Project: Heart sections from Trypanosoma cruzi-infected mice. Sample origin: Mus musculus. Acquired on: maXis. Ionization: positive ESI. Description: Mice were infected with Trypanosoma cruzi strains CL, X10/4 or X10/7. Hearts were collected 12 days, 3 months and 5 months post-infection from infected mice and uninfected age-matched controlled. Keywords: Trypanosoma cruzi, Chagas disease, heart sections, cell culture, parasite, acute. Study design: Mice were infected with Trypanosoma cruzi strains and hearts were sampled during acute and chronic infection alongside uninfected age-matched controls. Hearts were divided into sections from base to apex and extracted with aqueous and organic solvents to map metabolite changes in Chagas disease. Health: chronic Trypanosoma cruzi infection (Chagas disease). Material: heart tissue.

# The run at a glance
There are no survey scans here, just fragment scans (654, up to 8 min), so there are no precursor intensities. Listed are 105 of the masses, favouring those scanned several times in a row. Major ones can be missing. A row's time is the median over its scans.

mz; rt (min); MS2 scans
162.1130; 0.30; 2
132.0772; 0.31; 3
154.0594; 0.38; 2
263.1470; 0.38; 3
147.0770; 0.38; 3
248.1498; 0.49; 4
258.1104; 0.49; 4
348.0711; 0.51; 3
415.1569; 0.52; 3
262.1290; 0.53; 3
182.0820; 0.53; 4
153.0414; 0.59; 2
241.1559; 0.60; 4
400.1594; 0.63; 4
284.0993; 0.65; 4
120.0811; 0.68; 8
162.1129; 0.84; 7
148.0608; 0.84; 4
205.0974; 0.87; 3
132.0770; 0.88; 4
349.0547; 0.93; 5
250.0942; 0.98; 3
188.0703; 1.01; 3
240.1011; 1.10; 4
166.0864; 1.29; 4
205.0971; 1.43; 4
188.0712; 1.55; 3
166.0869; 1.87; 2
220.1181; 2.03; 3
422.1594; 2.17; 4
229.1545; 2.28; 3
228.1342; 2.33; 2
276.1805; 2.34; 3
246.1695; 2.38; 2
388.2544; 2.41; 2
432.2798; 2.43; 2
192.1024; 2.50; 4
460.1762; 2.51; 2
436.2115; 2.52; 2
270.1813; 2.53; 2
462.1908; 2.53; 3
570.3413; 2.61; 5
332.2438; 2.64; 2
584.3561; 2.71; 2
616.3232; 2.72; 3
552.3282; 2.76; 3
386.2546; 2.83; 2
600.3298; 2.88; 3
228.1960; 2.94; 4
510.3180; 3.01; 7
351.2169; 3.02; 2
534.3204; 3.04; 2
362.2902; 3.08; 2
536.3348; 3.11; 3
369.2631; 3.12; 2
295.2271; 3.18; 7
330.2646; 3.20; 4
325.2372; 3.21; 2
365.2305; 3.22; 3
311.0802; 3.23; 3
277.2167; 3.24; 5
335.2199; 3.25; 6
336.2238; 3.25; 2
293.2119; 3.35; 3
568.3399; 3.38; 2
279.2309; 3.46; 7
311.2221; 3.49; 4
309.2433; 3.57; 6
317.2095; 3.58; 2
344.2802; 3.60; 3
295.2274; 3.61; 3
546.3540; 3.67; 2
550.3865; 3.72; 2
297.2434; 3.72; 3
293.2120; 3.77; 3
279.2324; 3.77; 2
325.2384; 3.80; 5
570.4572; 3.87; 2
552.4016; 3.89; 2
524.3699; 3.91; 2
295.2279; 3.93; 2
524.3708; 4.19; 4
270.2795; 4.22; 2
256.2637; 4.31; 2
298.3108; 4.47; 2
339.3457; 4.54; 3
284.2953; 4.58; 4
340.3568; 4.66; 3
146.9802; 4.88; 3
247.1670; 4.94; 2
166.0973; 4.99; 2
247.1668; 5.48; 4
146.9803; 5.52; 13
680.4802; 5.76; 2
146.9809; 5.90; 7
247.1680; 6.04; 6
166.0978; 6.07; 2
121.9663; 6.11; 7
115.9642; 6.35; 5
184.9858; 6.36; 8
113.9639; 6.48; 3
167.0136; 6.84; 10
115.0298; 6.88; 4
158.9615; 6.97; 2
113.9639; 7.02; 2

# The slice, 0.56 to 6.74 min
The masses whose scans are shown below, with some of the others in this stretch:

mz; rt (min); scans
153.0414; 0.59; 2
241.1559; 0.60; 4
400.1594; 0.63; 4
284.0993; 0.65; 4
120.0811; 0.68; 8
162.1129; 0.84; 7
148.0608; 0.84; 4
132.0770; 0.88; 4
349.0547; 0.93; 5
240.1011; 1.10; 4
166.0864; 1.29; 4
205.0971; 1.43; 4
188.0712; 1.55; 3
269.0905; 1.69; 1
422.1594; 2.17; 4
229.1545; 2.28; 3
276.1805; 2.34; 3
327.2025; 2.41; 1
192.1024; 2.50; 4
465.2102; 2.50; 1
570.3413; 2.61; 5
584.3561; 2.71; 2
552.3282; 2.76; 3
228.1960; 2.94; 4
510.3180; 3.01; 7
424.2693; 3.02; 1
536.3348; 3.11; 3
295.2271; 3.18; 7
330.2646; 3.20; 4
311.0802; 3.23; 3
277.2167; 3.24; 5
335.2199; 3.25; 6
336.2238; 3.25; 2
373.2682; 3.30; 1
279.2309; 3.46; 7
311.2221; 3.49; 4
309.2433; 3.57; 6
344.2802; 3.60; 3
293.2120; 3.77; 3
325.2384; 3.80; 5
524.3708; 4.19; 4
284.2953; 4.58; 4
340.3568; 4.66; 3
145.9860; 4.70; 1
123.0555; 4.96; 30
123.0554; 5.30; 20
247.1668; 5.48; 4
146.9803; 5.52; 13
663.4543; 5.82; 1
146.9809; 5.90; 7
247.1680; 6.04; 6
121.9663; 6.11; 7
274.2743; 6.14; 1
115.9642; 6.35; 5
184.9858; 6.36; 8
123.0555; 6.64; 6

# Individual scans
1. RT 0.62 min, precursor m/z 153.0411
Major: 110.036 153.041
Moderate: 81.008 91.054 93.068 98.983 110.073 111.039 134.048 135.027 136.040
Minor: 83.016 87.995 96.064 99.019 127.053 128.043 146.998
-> Ion C5H5N4O2+, likely [M+H]+ of C5H4N4O2; structure open.

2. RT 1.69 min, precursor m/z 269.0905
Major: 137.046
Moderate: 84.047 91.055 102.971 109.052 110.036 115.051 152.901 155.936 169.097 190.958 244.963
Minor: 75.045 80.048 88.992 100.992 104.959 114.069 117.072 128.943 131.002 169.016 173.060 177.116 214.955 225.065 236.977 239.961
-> Ion C10H13N4O5+, likely [M+H]+ of C10H12N4O5; structure open. A better scan would help confirm this. Estimated probability 0.74.
Peak assignments:
- 75.045: C3H7O2+
- 80.048: C5H6N+
- 91.055: C7H7+
- 109.052: C4H5N4+
- 115.051: C4H7N2O2+
- 137.046: C5H5N4O+
- 169.097: C8H13N2O2+ (loss of C2N2O3)
Chance of each structure for C10H12N4O5 [M+H]+:
- Inosine, O=c1nc[nH]c2c1ncn2C1OC(CO)C(O)C1O (25%)
- Allopurinol riboside, OCC1OC(n2ncc3c(O)ncnc32)C(O)C1O (7%)
- none of these (68%)

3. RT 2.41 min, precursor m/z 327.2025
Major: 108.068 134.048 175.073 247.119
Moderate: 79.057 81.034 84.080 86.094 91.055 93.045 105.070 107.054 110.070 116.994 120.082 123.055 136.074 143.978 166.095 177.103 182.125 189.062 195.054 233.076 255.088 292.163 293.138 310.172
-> By mass alone: 105.070 C8H9+, 91.055 C7H7+, 84.080 C5H10N+.

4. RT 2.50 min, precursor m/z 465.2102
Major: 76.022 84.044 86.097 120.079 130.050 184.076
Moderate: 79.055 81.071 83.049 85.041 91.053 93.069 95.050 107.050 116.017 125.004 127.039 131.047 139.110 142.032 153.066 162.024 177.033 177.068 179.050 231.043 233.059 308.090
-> By mass alone: 130.050 C5H8NO3+, 107.050 C7H7O+, 86.097 C5H12N+, 85.041 C3H5N2O+, 84.044 C4H6NO+, 81.071 C6H9+, 79.055 C6H7+.

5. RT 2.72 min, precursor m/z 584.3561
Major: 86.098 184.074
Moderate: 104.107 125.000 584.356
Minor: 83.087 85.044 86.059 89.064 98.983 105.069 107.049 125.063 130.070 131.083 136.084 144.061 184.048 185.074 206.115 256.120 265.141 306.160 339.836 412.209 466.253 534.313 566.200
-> Tentatively the lipid PC 19:0;O2 (C27H54NO10P, [M+H]+). Estimated probability 0.63.
Peak assignments:
- 86.098: C5H12N+
- 98.983: H4O4P+
- 104.107: C5H14NO+
- 105.069: C8H9+
- 107.049: C7H7O+
- 125.000: C2H6O4P+
- 184.074: C5H15NO4P+
- 584.356: C27H55NO10P+ (precursor)

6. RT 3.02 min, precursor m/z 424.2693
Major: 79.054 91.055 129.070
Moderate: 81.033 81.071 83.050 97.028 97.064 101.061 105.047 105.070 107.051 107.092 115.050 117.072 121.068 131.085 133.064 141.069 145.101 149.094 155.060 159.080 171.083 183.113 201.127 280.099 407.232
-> Ion formula probably C23H38NO6+. Estimated probability 0.80.
Peak assignments:
- 79.054: C6H7+
- 81.033: C5H5O+
- 81.071: C6H9+
- 83.050: C5H7O+
- 91.055: C7H7+
- 97.028: C5H5O2+
- 97.064: C6H9O+
- 101.061: C5H9O2+
- 105.070: C8H9+
- 129.070: C10H9+
- 131.085: C10H11+
- 133.064: C9H9O+
- 141.069: C11H9+
- 145.101: C11H13+
- 159.080: C11H11O+
- 201.127: C14H17O+

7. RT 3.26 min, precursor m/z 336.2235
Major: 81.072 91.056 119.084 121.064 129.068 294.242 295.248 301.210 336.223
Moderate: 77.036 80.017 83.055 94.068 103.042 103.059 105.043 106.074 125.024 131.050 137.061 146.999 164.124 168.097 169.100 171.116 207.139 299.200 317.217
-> Ion formula probably C20H31O4+. What was isolated is the M+1 isotope of that ion.

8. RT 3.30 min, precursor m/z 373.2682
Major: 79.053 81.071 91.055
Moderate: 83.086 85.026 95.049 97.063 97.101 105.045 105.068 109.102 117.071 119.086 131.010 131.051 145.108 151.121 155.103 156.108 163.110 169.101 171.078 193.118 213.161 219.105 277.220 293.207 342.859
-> By mass alone: 169.101 C13H13+, 145.108 C5H13N4O+, 119.086 C9H11+, 117.071 C9H9+, 109.102 C8H13+, 97.101 C7H13+, 91.055 C7H7+, 83.086 C6H11+, 81.071 C6H9+.

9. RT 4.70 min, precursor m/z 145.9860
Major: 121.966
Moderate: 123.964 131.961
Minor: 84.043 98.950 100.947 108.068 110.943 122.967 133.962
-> Likely inorganic or metal-containing ion. Estimated probability 0.80.

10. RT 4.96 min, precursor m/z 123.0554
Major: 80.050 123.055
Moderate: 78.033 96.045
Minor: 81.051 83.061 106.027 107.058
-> Nicotinamide, NC(=O)c1cccnc1; C6H6N2O, [M+H]+. No standard was run. Estimated probability 0.90. Likely class: Pyridines and derivatives.
Peak assignments:
- 78.033: C5H4N+ (loss of CH3NO)
- 80.050: C5H6N+ (loss of HNCO)
- 96.045: C5H6NO+ (loss of HCN)
- 123.055: C6H7N2O+ (precursor)
Chance of each structure for C6H6N2O [M+H]+:
- Nicotinamide, NC(=O)c1cccnc1 (90%)
- none of these (10%)

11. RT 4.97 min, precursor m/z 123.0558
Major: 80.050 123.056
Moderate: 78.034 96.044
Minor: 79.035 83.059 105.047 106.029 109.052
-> Nicotinamide, NC(=O)c1cccnc1; C6H6N2O, [M+H]+. No standard was run. Estimated probability 0.90. Likely class: Pyridines and derivatives.
Peak assignments:
- 78.034: C5H4N+ (loss of CH3NO)
- 80.050: C5H6N+ (loss of HNCO)
- 96.044: C5H6NO+ (loss of HCN)
- 123.056: C6H7N2O+ (precursor)
Chance of each structure for C6H6N2O [M+H]+:
- Nicotinamide, NC(=O)c1cccnc1 (90%)
- none of these (10%)

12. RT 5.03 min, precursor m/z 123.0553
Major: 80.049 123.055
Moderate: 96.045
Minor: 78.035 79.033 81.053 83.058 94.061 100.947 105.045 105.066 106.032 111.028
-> Nicotinamide, NC(=O)c1cccnc1; C6H6N2O, [M+H]+. No standard was run. Estimated probability 0.91. Likely class: Pyridines and derivatives.
Peak assignments:
- 78.035: C5H4N+ (loss of CH3NO)
- 80.049: C5H6N+ (loss of HNCO)
- 96.045: C5H6NO+ (loss of HCN)
- 123.055: C6H7N2O+ (precursor)
Chance of each structure for C6H6N2O [M+H]+:
- Nicotinamide, NC(=O)c1cccnc1 (91%)
- none of these (9%)

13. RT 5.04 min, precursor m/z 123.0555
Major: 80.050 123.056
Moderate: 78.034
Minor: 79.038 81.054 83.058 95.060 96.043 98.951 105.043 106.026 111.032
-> Nicotinamide, NC(=O)c1cccnc1; C6H6N2O, [M+H]+. No standard was run. Estimated probability 0.91. Likely class: Pyridines and derivatives.
Peak assignments:
- 78.034: C5H4N+ (loss of CH3NO)
- 80.050: C5H6N+ (loss of HNCO)
- 123.056: C6H7N2O+ (precursor)
Chance of each structure for C6H6N2O [M+H]+:
- Nicotinamide, NC(=O)c1cccnc1 (91%)
- none of these (9%)

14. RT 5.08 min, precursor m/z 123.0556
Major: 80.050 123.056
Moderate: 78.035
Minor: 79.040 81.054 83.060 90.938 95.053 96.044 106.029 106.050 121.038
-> Nicotinamide, NC(=O)c1cccnc1; C6H6N2O, [M+H]+. No standard was run. Estimated probability 0.90. Likely class: Pyridines and derivatives.
Peak assignments:
- 78.035: C5H4N+ (loss of CH3NO)
- 80.050: C5H6N+ (loss of HNCO)
- 96.044: C5H6NO+ (loss of HCN)
- 123.056: C6H7N2O+ (precursor)
Chance of each structure for C6H6N2O [M+H]+:
- Nicotinamide, NC(=O)c1cccnc1 (90%)
- none of these (10%)

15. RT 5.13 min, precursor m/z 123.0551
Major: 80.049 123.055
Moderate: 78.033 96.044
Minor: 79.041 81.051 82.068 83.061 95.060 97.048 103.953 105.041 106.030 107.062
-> Nicotinamide, NC(=O)c1cccnc1; C6H6N2O, [M+H]+. No standard was run. Estimated probability 0.90. Likely class: Pyridines and derivatives.
Peak assignments:
- 78.033: C5H4N+ (loss of CH3NO)
- 80.049: C5H6N+ (loss of HNCO)
- 96.044: C5H6NO+ (loss of HCN)
- 106.030: C6H4NO+ (loss of NH3)
- 123.055: C6H7N2O+ (precursor)
Chance of each structure for C6H6N2O [M+H]+:
- Nicotinamide, NC(=O)c1cccnc1 (90%)
- none of these (10%)

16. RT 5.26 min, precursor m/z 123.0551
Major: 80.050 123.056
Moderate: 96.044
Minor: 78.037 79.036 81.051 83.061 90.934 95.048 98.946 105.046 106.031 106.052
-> Nicotinamide, NC(=O)c1cccnc1; C6H6N2O, [M+H]+. No standard was run. Estimated probability 0.90. Likely class: Pyridines and derivatives.
Peak assignments:
- 80.050: C5H6N+ (loss of HNCO)
- 96.044: C5H6NO+ (loss of HCN)
- 123.056: C6H7N2O+ (precursor)
Chance of each structure for C6H6N2O [M+H]+:
- Nicotinamide, NC(=O)c1cccnc1 (90%)
- none of these (10%)

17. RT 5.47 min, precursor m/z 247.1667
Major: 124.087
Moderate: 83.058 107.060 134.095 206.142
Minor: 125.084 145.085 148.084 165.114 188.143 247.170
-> Ion formula C12H19N6+; adduct and structure open. Estimated probability 0.97.
Peak assignments:
- 107.060: C6H7N2+
- 124.087: C6H10N3+
- 165.114: C8H13N4+ (loss of C4H6N2)
- 206.142: C10H16N5+ (loss of C2H3N)

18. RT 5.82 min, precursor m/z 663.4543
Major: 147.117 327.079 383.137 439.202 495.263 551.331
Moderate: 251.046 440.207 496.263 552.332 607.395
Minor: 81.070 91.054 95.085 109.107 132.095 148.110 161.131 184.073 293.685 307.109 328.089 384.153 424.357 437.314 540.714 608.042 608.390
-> [M+H]+ of C42H63O4P; best candidate, uncertain: Tris(2,4-di-tert-butylphenyl)phosphate, CC(C)(C)c1ccc(OP(=O)(Oc2ccc(C(C)(C)C)cc2C(C)(C)C)Oc2ccc(C(C)(C)C)cc2C(C)(C)C)c(C(C)(C)C)c1. Estimated probability 0.55.
Peak assignments:
- 81.070: C6H9+
- 91.054: C7H7+
- 95.085: C7H11+
- 147.117: C11H15+
- 161.131: C12H17+
- 251.046: C12H12O4P+
- 307.109: C16H20O4P+
- 439.202: C26H32O4P+
- 495.263: C30H40O4P+
- 551.331: C34H48O4P+
- 607.395: C38H56O4P+ (loss of C4H8)
Chance of each structure for C42H63O4P [M+H]+:
- Tris(2,4-di-tert-butylphenyl)phosphate, CC(C)(C)c1ccc(OP(=O)(Oc2ccc(C(C)(C)C)cc2C(C)(C)C)Oc2ccc(C(C)(C)C)cc2C(C)(C)C)c(C(C)(C)C)c1 (55%)
- tris(3,4-ditert-butylphenyl) phosphate, CC(C)(C)c1ccc(OP(=O)(Oc2ccc(C(C)(C)C)c(C(C)(C)C)c2)Oc2ccc(C(C)(C)C)c(C(C)(C)C)c2)cc1C(C)(C)C (5%)
- tris[2-(2,4,4-trimethylpentan-2-yl)phenyl] phosphate, CC(C)(C)CC(C)(C)c1ccccc1OP(=O)(Oc1ccccc1C(C)(C)CC(C)(C)C)Oc1ccccc1C(C)(C)CC(C)(C)C (3%)
- none of these (37%)

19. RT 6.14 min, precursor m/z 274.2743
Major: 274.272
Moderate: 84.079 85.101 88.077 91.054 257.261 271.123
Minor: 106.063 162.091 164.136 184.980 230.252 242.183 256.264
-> Ion formula C16H36NO2+; adduct and structure open.

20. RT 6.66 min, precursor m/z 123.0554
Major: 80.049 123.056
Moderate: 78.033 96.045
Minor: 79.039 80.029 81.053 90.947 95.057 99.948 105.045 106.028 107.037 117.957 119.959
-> Nicotinamide, NC(=O)c1cccnc1; C6H6N2O, [M+H]+. No standard was run. Estimated probability 0.90. Likely class: Pyridines and derivatives.
Peak assignments:
- 78.033: C5H4N+ (loss of CH3NO)
- 80.049: C5H6N+ (loss of HNCO)
- 96.045: C5H6NO+ (loss of HCN)
- 106.028: C6H4NO+ (loss of NH3)
- 123.056: C6H7N2O+ (precursor)
Chance of each structure for C6H6N2O [M+H]+:
- Nicotinamide, NC(=O)c1cccnc1 (90%)
- none of these (10%)

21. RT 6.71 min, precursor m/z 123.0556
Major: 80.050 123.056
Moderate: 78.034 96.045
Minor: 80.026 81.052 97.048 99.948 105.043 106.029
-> Nicotinamide, NC(=O)c1cccnc1; C6H6N2O, [M+H]+. No standard was run. Estimated probability 0.90. Likely class: Pyridines and derivatives.
Peak assignments:
- 78.034: C5H4N+ (loss of CH3NO)
- 80.050: C5H6N+ (loss of HNCO)
- 96.045: C5H6NO+ (loss of HCN)
- 106.029: C6H4NO+ (loss of NH3)
- 123.056: C6H7N2O+ (precursor)
Chance of each structure for C6H6N2O [M+H]+:
- Nicotinamide, NC(=O)c1cccnc1 (90%)
- none of these (10%)

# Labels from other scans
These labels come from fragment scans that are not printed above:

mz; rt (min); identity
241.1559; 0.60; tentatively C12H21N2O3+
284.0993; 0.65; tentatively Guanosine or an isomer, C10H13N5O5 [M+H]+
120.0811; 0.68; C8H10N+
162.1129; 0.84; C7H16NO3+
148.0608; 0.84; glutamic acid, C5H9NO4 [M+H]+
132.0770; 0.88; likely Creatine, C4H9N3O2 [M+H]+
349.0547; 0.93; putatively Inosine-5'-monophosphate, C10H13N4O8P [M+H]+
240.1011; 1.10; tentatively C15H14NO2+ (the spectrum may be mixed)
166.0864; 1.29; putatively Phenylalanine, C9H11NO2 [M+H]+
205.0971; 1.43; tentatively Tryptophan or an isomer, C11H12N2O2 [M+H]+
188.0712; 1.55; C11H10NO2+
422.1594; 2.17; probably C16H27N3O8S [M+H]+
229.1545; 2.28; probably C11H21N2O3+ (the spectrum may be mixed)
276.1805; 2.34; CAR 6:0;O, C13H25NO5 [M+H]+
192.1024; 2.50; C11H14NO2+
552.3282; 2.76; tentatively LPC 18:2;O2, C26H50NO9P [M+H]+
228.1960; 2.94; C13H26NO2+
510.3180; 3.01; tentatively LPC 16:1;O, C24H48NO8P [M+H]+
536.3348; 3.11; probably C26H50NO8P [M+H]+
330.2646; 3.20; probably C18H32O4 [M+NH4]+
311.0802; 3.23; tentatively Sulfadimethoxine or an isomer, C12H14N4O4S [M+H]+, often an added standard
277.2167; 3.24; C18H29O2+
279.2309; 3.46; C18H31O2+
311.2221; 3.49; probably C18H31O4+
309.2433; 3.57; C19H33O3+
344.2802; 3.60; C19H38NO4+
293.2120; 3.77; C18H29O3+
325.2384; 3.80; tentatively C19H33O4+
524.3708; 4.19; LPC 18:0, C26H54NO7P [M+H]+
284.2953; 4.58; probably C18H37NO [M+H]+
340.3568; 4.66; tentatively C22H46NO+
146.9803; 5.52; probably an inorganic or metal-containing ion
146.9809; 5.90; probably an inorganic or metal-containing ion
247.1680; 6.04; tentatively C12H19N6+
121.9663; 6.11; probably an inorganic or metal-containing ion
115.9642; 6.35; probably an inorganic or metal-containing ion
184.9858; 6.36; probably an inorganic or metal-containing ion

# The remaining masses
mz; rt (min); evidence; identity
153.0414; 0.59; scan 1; probably C5H4N4O2 [M+H]+
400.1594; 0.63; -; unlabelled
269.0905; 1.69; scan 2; probably C10H12N4O5 [M+H]+
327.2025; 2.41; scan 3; unlabelled
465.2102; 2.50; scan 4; unlabelled
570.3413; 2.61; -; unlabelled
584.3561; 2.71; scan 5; tentatively PC 19:0;O2, C27H54NO10P [M+H]+
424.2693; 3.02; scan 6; tentatively C23H38NO6+
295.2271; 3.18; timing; probably [M+H-H2O]+ of the molecule that gives 330.2646 (C18H32O4)
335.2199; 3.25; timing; probably [M+Na]+ of the molecule that gives 330.2646 (C18H32O4)
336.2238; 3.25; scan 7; perhaps an isotope peak of C20H31O4+
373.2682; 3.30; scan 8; unlabelled
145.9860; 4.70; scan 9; probably an inorganic or metal-containing ion
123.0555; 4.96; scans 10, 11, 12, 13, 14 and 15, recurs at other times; Nicotinamide, C6H6N2O [M+H]+ (perhaps background, or a peak's tail)
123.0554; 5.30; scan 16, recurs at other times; Nicotinamide, C6H6N2O [M+H]+ (perhaps background, or a peak's tail)
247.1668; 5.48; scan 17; C12H19N6+
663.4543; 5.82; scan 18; tentatively Tris(2,4-di-tert-butylphenyl)phosphate, C42H63O4P [M+H]+, usually a lab contaminant
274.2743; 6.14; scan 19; probably C16H36NO2+
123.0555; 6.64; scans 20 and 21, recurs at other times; Nicotinamide, C6H6N2O [M+H]+ (perhaps background, or a peak's tail)

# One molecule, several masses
- At 3.20 min, 3 masses probably come from one molecule, C18H32O4: 330.2646 [M+NH4]+, 335.2199 [M+Na]+ and 295.2271 [M+H-H2O]+.